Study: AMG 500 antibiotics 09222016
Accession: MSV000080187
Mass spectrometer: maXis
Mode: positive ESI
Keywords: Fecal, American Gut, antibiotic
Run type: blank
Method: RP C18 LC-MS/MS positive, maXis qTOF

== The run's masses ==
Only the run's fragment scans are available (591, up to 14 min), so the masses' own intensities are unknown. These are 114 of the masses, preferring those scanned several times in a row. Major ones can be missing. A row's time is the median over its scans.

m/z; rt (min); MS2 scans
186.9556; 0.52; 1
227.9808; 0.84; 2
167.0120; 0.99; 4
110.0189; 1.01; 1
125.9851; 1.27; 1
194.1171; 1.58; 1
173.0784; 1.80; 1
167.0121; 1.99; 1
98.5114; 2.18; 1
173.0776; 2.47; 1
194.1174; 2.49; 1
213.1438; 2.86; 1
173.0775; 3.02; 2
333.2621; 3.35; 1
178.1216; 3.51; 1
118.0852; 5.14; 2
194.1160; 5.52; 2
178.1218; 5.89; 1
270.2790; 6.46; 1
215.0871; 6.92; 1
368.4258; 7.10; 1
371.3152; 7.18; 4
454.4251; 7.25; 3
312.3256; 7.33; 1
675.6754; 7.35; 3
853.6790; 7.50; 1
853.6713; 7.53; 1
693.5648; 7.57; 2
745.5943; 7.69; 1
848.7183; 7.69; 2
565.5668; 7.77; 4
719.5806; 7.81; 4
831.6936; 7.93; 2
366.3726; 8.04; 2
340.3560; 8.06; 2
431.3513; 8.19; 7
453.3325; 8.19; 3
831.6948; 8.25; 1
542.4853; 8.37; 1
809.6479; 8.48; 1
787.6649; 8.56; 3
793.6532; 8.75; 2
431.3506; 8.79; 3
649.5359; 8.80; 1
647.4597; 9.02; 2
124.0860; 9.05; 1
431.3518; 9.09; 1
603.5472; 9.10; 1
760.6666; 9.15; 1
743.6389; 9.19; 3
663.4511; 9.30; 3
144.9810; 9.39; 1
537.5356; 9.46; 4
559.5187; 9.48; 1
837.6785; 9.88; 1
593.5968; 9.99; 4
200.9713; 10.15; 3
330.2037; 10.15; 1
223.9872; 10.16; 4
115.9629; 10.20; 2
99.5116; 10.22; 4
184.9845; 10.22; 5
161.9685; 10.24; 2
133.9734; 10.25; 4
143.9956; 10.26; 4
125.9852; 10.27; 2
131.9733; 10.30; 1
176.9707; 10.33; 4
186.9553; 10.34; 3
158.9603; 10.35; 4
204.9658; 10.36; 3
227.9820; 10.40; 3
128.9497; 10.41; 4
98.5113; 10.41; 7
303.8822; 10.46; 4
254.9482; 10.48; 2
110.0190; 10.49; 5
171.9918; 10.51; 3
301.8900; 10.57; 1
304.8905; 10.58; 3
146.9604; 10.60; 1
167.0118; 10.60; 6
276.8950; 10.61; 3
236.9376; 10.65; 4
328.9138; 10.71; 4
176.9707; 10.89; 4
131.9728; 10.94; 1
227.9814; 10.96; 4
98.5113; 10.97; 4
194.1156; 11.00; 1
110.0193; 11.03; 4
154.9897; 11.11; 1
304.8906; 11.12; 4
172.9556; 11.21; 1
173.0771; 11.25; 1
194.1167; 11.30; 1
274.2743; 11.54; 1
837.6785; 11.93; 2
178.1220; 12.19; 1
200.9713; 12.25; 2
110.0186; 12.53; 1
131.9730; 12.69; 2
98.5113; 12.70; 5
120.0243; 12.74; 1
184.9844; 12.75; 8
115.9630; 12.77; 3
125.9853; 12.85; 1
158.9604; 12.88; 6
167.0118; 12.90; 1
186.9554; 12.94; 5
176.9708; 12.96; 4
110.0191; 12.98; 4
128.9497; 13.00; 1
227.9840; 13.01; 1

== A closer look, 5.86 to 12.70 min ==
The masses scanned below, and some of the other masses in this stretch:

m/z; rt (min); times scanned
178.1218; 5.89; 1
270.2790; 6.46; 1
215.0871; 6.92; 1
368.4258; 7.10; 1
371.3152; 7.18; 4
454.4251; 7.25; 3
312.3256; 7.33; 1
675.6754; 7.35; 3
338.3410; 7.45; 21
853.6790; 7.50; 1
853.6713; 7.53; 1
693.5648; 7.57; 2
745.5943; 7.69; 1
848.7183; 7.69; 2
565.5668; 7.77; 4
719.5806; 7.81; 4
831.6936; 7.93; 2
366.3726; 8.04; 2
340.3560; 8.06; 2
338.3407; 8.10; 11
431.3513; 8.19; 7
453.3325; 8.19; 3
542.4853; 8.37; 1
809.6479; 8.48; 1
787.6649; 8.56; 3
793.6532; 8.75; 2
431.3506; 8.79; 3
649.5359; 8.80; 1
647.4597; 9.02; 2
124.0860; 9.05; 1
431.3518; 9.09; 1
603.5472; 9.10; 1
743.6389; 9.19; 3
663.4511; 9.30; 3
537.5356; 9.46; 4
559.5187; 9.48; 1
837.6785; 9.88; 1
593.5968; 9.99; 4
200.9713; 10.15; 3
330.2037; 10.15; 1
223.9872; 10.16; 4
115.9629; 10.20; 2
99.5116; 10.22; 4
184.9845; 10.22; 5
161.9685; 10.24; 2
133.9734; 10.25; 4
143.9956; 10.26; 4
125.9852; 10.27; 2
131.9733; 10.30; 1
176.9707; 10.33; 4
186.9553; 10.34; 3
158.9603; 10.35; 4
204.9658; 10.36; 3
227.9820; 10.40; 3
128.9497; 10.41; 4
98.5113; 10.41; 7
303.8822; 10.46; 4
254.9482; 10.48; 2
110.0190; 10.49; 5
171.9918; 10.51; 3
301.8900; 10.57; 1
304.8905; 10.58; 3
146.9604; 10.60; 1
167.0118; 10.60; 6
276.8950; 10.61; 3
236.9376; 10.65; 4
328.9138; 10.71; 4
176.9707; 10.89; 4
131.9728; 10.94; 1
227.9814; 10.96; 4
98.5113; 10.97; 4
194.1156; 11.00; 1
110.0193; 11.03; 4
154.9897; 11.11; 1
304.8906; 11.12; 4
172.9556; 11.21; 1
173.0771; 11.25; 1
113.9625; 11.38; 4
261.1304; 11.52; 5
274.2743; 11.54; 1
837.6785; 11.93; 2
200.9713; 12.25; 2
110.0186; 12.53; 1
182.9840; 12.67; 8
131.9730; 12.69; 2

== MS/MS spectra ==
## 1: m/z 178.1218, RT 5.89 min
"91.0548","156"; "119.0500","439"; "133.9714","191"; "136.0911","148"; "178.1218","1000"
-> Fragment formulas: 119.0500 C8H7O+, 91.0548 C7H7+. Composition C11H16NO+; not identified further. Confidence 0.93.

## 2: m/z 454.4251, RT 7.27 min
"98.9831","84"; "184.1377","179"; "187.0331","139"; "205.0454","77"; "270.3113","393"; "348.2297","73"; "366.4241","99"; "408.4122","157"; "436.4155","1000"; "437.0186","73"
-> Composition C28H56NO3+; not identified further. Confidence 0.92.

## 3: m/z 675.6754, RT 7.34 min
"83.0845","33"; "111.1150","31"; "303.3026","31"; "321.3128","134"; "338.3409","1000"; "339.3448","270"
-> Composition C44H87N2O2+; not identified further. Confidence 0.99.

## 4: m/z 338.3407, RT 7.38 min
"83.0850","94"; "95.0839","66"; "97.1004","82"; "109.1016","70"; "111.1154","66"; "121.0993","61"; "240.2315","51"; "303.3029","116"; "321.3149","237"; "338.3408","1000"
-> Fragments: 321.3149 C22H41O+, 303.3029 C22H39+, 97.1004 C7H13+, 83.0850 C6H11+. C22H44NO+; most likely C22H43NO as [M+H]+. No structure assigned. Confidence 0.97. Class: Fatty Acyls.

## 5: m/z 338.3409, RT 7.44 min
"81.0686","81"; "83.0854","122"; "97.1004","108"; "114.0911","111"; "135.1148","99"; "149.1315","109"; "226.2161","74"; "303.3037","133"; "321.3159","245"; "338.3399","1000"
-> Assigned ions: 321.3159 C22H41O+, 303.3037 C22H39+, 83.0854 C6H11+. C22H44NO+; most likely C22H43NO as [M+H]+. No structure assigned. Confidence 0.96. Class: Fatty Acyls.

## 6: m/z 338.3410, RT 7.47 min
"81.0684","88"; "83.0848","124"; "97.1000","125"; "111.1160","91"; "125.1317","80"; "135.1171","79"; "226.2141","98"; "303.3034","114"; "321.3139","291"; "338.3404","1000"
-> Fragment formulas: 321.3139 C22H41O+, 303.3034 C22H39+, 111.1160 C8H15+, 83.0848 C6H11+. C22H44NO+; most likely C22H43NO as [M+H]+. No structure assigned. Confidence 0.96. Class: Fatty Acyls.

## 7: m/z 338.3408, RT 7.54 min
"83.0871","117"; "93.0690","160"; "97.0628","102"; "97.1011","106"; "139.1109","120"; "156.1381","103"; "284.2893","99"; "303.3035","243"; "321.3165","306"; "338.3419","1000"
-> Assigned product ions: 321.3165 C22H41O+, 303.3035 C22H39+, 139.1109 C9H15O+, 93.0690 C7H9+. A weak lead: FA 22:1 amide, C22H43NO, [M+H]+.

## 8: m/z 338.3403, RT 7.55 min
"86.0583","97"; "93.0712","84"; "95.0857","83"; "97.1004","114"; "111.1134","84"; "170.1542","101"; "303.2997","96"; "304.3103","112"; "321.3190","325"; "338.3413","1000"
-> Composition C22H44NO+; not identified further. This scan alone may not settle the call.

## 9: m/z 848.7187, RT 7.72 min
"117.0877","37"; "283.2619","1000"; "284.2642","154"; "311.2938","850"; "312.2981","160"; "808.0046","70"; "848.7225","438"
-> Assigned product ions: 311.2938 C20H39O2+, 283.2619 C18H35O2+. Tentatively CCCCCCCCCCCCCCCCCC(=O)OCCOCCOCCOCCOCCOCCOCCOC(=O)CCCCCCCCCCCCCCC or a related isomer (C48H94O10, [M+NH4]+). Confidence 0.53. Class: Glycerolipids.
Candidates for C48H94O10 [M+NH4]+, with the chance of each:
  0.46 CCCCCCCCCCCCCCCCCC(=O)OCCOCCOCCOCCOCCOCCOCCOC(=O)CCCCCCCCCCCCCCC
  0.54 something else

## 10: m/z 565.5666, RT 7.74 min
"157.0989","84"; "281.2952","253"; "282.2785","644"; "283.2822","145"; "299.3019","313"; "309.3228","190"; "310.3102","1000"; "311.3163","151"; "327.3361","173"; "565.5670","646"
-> Likely N-[2-(hexadecanoylamino)ethyl]octadecanamide, CCCCCCCCCCCCCCCCCC(=O)NCCNC(=O)CCCCCCCCCCCCCCC or a close isomer (C36H72N2O2, [M+H]+). Confidence 0.73. Class: Fatty Acyls. This scan alone may not settle the call.

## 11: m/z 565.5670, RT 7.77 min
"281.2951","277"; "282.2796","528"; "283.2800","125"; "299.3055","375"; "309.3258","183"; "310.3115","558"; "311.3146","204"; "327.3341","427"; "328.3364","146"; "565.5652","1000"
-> Likely N-[2-(hexadecanoylamino)ethyl]octadecanamide, CCCCCCCCCCCCCCCCCC(=O)NCCNC(=O)CCCCCCCCCCCCCCC or a close isomer (C36H72N2O2, [M+H]+). This scan alone may not settle the call. Confidence 0.73.

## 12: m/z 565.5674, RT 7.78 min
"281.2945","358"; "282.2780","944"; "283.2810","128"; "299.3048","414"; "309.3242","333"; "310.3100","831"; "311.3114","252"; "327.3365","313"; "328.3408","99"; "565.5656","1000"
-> Fragment formulas: 327.3365 C20H43N2O+, 310.3100 C20H40NO+, 309.3242 C20H41N2+, 299.3048 C18H39N2O+, 282.2780 C18H36NO+, 281.2945 C18H37N2+. Likely N-[2-(hexadecanoylamino)ethyl]octadecanamide, CCCCCCCCCCCCCCCCCC(=O)NCCNC(=O)CCCCCCCCCCCCCCC or a close isomer (C36H72N2O2, [M+H]+). Confidence 0.72.

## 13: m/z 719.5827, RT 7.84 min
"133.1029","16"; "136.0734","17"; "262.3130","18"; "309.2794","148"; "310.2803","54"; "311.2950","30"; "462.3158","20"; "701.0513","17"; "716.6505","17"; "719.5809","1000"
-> Ion formula probably C44H79O7+. Another ion of the same compound would help confirm this. Confidence 0.65.

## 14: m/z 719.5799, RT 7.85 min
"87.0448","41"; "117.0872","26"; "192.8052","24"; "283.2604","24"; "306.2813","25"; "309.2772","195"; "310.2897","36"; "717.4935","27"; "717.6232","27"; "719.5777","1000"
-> Ion formula probably C44H79O7+. Another ion of the same compound would help confirm this. Confidence 0.53.

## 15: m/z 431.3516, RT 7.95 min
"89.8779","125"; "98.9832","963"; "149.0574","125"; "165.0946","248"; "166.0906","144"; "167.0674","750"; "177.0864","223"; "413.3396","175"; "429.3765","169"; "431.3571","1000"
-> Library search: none. No confident formula. Precursor loses H2O to 413.3396.

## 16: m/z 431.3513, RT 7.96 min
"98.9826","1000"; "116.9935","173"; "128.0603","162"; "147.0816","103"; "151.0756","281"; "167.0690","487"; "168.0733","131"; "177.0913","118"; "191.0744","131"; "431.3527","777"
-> Peaks explained: 177.0913 C11H13O2+, 151.0756 C9H11O2+. Ion formula probably C28H47O3+.

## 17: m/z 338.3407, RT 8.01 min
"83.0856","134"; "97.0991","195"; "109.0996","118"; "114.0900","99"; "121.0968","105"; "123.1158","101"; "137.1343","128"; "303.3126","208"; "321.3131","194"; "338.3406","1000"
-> Peaks explained: 321.3131 C22H41O+, 123.1158 C9H15+, 83.0856 C6H11+. Composition C22H44NO+; not identified further.

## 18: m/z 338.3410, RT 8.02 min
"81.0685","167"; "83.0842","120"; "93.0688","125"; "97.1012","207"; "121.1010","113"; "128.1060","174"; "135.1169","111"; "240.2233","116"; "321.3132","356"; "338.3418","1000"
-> Fragment formulas: 321.3132 C22H41O+, 97.1012 C7H13+. Composition C22H44NO+; not identified further.

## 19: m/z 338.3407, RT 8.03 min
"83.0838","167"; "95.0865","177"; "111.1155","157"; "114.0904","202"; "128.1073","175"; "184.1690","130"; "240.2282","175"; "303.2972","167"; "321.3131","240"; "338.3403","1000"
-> Assigned product ions: 321.3131 C22H41O+, 114.0904 C6H12NO+. A weak lead: FA 22:1 amide, C22H43NO, [M+H]+.

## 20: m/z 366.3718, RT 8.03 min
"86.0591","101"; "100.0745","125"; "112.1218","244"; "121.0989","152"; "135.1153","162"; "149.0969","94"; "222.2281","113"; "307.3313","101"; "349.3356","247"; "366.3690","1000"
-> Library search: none. No confident formula.

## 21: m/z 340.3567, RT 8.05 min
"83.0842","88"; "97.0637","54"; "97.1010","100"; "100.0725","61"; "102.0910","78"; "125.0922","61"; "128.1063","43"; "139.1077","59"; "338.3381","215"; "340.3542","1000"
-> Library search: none. No confident formula.

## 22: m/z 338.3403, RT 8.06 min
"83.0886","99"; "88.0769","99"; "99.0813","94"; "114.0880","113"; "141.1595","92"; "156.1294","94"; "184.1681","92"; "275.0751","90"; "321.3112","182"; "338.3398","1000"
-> Composition C22H44NO+; not identified further. This scan alone may not settle the call.

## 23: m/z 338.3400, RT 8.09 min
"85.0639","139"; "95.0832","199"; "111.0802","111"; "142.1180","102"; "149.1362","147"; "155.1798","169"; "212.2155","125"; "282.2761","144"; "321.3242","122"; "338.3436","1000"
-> Ion formula probably C22H44NO+. This scan alone may not settle the call.

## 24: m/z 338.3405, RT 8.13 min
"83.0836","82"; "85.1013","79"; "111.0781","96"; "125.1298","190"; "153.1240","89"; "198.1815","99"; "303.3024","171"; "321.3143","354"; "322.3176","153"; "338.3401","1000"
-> Assigned ions: 321.3143 C22H41O+, 303.3024 C22H39+, 85.1013 C6H13+. Likely the lipid FA 22:1 amide (C22H43NO, [M+H]+).

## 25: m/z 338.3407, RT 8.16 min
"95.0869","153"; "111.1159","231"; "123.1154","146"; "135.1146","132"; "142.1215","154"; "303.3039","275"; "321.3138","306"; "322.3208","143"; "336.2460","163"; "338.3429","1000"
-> Assigned product ions: 321.3138 C22H41O+, 303.3039 C22H39+. Likely the lipid FA 22:1 amide (C22H43NO, [M+H]+).

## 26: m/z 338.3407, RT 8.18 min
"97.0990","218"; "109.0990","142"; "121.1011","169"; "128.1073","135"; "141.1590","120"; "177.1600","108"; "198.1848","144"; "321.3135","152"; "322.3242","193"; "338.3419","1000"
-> Fragment formulas: 321.3135 C22H41O+, 121.1011 C9H13+. Ion formula probably C22H44NO+.

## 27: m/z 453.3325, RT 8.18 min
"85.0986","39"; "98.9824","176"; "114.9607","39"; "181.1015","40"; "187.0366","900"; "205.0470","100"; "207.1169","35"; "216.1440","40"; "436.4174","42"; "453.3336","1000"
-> Ion formula probably C28H46NaO3+. Another ion of the same compound would help confirm this. Confidence 0.73.

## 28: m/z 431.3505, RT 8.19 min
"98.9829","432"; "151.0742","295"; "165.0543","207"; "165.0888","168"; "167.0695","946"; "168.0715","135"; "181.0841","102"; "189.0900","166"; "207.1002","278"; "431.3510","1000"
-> Composition C28H47O3+; not identified further. This scan alone may not settle the call. Confidence 0.93.

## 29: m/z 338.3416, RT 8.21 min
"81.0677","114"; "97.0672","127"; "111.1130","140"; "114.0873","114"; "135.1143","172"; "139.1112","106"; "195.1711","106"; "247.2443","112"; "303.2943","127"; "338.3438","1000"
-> Ion formula probably C22H44NO+.

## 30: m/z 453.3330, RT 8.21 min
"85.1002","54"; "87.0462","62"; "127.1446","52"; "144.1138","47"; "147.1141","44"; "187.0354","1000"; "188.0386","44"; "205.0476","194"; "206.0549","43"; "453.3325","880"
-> Assigned product ions: 187.0354 C9H8NaO3+, 85.1002 C6H13+. Ion formula probably C28H46NaO3+. Confidence 0.58.
Candidates for C28H46O3 [M+Na]+, with the chance of each:
  0.11 Cc1c(O)cc2c(c1C=O)OC(C)(CCCC(C)CCCC(C)CCCC(C)C)CC2
  0.10 Cc1cc(O)c(C=O)c2c1OC(C)(CCCC(C)CCCC(C)CCCC(C)C)CC2
  0.06 CC(=O)c1c(O)ccc2c1OC(C)(CCCC(C)CCCC(C)CCCC(C)C)CC2
  0.04 CC(=O)c1cc2c(cc1O)OC(C)(CCCC(C)CCCC(C)CCCC(C)C)CC2
  0.69 something else

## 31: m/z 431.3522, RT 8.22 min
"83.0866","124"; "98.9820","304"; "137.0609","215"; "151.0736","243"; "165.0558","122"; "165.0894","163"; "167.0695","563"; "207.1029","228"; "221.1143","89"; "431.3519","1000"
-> Composition C28H47O3+; not identified further. This scan alone may not settle the call.

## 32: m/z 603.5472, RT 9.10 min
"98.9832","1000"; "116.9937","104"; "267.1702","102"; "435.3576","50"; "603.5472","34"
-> Peaks explained: 435.3576 C24H52O4P+, 267.1702 C12H28O4P+, 98.9832 H4O4P+. C36H76O4P+; most likely C36H75O4P as [M+H]+. No structure assigned. Confidence 0.98. Class: Organic phosphoric acids and derivatives.
Candidates for C36H75O4P [M+H]+, with the chance of each:
  0.45 tridodecyl phosphate, CCCCCCCCCCCCOP(=O)(OCCCCCCCCCCCC)OCCCCCCCCCCCC
  0.06 tris(2-butyloctyl) phosphate, CCCCCCC(CCCC)COP(=O)(OCC(CCCC)CCCCCC)OCC(CCCC)CCCCCC
  0.06 tris(10-methylundecyl) phosphate, CC(C)CCCCCCCCCOP(=O)(OCCCCCCCCCC(C)C)OCCCCCCCCCC(C)C
  0.05 tris(2,6,8-trimethylnonyl) phosphate, CC(C)CC(C)CCCC(C)COP(=O)(OCC(C)CCCC(C)CC(C)C)OCC(C)CCCC(C)CC(C)C
  0.38 something else

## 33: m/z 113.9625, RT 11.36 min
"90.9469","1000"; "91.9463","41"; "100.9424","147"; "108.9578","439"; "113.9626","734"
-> Likely iron adduct ion: FeC2H4NO+. This scan alone may not settle the call. Confidence 0.91.

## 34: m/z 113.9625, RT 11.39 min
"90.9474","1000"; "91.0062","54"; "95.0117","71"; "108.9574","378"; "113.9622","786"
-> Reads as inorganic or metal-containing ion. Confidence 0.80.

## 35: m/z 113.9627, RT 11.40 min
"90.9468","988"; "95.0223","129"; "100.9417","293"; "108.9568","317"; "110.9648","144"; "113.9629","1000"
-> Likely iron adduct ion: FeC2H4NO+. This scan alone may not settle the call. Confidence 0.91.

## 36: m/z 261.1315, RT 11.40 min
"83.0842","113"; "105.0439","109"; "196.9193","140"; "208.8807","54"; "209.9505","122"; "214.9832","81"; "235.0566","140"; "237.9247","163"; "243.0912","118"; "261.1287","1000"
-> Ion formula probably C10H22NaO6+. Another ion of the same compound would help confirm this.

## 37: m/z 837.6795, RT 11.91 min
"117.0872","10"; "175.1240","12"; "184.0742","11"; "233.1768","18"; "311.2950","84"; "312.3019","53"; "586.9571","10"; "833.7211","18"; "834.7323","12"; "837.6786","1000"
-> Tentatively CCCCCCCCCCCCCCCCCC(=O)OCCOCCOCCOCCOCCOCCOC(=O)CCCCCCCCCCCCCCCCC or a related isomer (C48H94O9, [M+Na]+). Another ion of the same compound would help confirm this. Confidence 0.52.

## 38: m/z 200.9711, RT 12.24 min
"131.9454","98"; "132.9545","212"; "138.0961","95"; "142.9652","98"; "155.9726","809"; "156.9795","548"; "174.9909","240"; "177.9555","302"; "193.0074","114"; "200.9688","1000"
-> Reads as inorganic or metal-containing ion. Confidence 0.80.

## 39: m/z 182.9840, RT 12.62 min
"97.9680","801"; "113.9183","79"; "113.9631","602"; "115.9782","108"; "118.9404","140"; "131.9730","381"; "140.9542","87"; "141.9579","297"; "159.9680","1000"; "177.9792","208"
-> Reads as inorganic or metal-containing ion. Confidence 0.80.

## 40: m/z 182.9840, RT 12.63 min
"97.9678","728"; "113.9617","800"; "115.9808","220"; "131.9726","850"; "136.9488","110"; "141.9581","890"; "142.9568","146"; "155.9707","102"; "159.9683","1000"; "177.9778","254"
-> Reads as inorganic or metal-containing ion. Confidence 0.80.

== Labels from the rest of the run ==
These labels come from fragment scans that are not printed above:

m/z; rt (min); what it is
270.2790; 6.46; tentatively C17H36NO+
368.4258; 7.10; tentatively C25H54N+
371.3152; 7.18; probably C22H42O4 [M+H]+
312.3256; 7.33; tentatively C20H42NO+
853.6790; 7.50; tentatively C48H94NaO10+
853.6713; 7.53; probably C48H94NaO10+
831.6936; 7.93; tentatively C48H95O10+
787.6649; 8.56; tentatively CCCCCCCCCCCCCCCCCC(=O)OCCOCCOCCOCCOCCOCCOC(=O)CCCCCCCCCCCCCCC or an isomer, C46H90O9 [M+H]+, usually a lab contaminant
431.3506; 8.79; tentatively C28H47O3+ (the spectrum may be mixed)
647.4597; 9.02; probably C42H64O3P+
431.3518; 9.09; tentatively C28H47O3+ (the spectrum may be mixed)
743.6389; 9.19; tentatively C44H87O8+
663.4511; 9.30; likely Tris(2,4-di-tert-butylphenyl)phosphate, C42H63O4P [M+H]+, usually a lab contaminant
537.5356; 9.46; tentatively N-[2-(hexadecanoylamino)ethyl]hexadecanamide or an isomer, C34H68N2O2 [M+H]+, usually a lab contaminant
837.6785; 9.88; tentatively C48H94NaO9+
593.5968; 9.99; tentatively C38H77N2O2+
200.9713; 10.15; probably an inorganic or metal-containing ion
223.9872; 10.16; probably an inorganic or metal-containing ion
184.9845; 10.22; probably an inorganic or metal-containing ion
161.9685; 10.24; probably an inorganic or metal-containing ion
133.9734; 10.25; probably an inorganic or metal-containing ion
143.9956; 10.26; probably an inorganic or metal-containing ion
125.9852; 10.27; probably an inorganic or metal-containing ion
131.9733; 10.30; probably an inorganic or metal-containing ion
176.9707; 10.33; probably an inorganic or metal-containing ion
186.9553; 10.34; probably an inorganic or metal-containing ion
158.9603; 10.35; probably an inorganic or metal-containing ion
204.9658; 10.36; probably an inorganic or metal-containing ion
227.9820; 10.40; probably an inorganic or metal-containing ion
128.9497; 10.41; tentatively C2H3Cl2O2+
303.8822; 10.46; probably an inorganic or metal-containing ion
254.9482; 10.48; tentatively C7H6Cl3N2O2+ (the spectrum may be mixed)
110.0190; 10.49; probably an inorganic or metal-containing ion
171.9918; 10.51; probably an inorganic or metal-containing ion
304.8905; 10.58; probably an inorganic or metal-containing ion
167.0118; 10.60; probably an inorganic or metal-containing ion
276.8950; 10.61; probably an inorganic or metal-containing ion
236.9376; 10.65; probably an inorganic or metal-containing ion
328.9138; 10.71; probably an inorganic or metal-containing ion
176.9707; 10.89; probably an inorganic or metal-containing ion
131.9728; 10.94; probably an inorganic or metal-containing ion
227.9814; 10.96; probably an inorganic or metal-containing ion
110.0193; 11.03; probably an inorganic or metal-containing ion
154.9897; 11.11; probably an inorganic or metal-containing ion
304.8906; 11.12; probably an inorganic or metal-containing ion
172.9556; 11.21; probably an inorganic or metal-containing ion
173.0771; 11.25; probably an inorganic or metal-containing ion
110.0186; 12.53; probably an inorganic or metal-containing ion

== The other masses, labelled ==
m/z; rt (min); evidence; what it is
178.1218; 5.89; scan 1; C11H16NO+
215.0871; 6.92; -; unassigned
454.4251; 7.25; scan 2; C28H56NO3+
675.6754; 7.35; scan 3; C44H87N2O2+
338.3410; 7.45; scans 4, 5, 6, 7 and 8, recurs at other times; tentatively FA 22:1 amide, C22H43NO [M+H]+, usually a lab contaminant (perhaps background, or a peak's tail)
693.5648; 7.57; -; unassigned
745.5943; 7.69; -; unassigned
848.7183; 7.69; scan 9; tentatively CCCCCCCCCCCCCCCCCC(=O)OCCOCCOCCOCCOCCOCCOCCOC(=O)CCCCCCCCCCCCCCC or an isomer, C48H94O10 [M+NH4]+, usually a lab contaminant
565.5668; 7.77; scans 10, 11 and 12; likely N-[2-(hexadecanoylamino)ethyl]octadecanamide or an isomer, C36H72N2O2 [M+H]+, usually a lab contaminant
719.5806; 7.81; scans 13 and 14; tentatively C44H79O7+
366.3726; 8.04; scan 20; unassigned
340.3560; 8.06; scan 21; unassigned
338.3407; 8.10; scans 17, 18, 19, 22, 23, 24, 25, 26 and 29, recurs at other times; likely FA 22:1 amide, C22H43NO [M+H]+, usually a lab contaminant (perhaps background, or a peak's tail)
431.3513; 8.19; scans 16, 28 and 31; tentatively C28H47O3+
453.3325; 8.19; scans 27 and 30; tentatively C28H46NaO3+
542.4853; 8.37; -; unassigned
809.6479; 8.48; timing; probably [M+Na]+ of the molecule that gives 787.6649 (C46H90O9), usually a lab contaminant
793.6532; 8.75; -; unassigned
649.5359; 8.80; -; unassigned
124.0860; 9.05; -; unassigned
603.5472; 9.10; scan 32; probably C36H75O4P [M+H]+
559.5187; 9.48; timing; probably [M+Na]+ of the molecule that gives 537.5356 (tentatively N-[2-(hexadecanoylamino)ethyl]hexadecanamide or an isomer), usually a lab contaminant
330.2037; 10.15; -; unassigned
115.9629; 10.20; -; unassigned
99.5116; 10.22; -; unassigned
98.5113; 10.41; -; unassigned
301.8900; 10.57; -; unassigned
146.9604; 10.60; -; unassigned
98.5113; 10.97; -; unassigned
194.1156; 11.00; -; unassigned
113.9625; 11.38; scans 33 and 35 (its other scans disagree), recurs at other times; probably an iron adduct ion (perhaps background, or a peak's tail)
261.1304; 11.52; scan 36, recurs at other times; tentatively C10H22NaO6+ (perhaps background, or a peak's tail)
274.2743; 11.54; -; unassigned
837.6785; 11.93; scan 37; tentatively CCCCCCCCCCCCCCCCCC(=O)OCCOCCOCCOCCOCCOCCOC(=O)CCCCCCCCCCCCCCCCC or an isomer, C48H94O9 [M+Na]+, usually a lab contaminant
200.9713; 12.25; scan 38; probably an inorganic or metal-containing ion
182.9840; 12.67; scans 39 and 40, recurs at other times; probably an inorganic or metal-containing ion (perhaps background, or a peak's tail)
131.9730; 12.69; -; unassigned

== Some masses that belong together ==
- At 8.56 min, 2 masses probably come from one molecule, tentatively CCCCCCCCCCCCCCCCCC(=O)OCCOCCOCCOCCOCCOCCOC(=O)CCCCCCCCCCCCCCC or an isomer (C46H90O9), usually a lab contaminant: 787.6649 [M+H]+ and 809.6479 [M+Na]+.
- At 9.46 min, 2 masses probably come from one molecule, tentatively N-[2-(hexadecanoylamino)ethyl]hexadecanamide or an isomer (C34H68N2O2), usually a lab contaminant: 537.5356 [M+H]+ and 559.5187 [M+Na]+.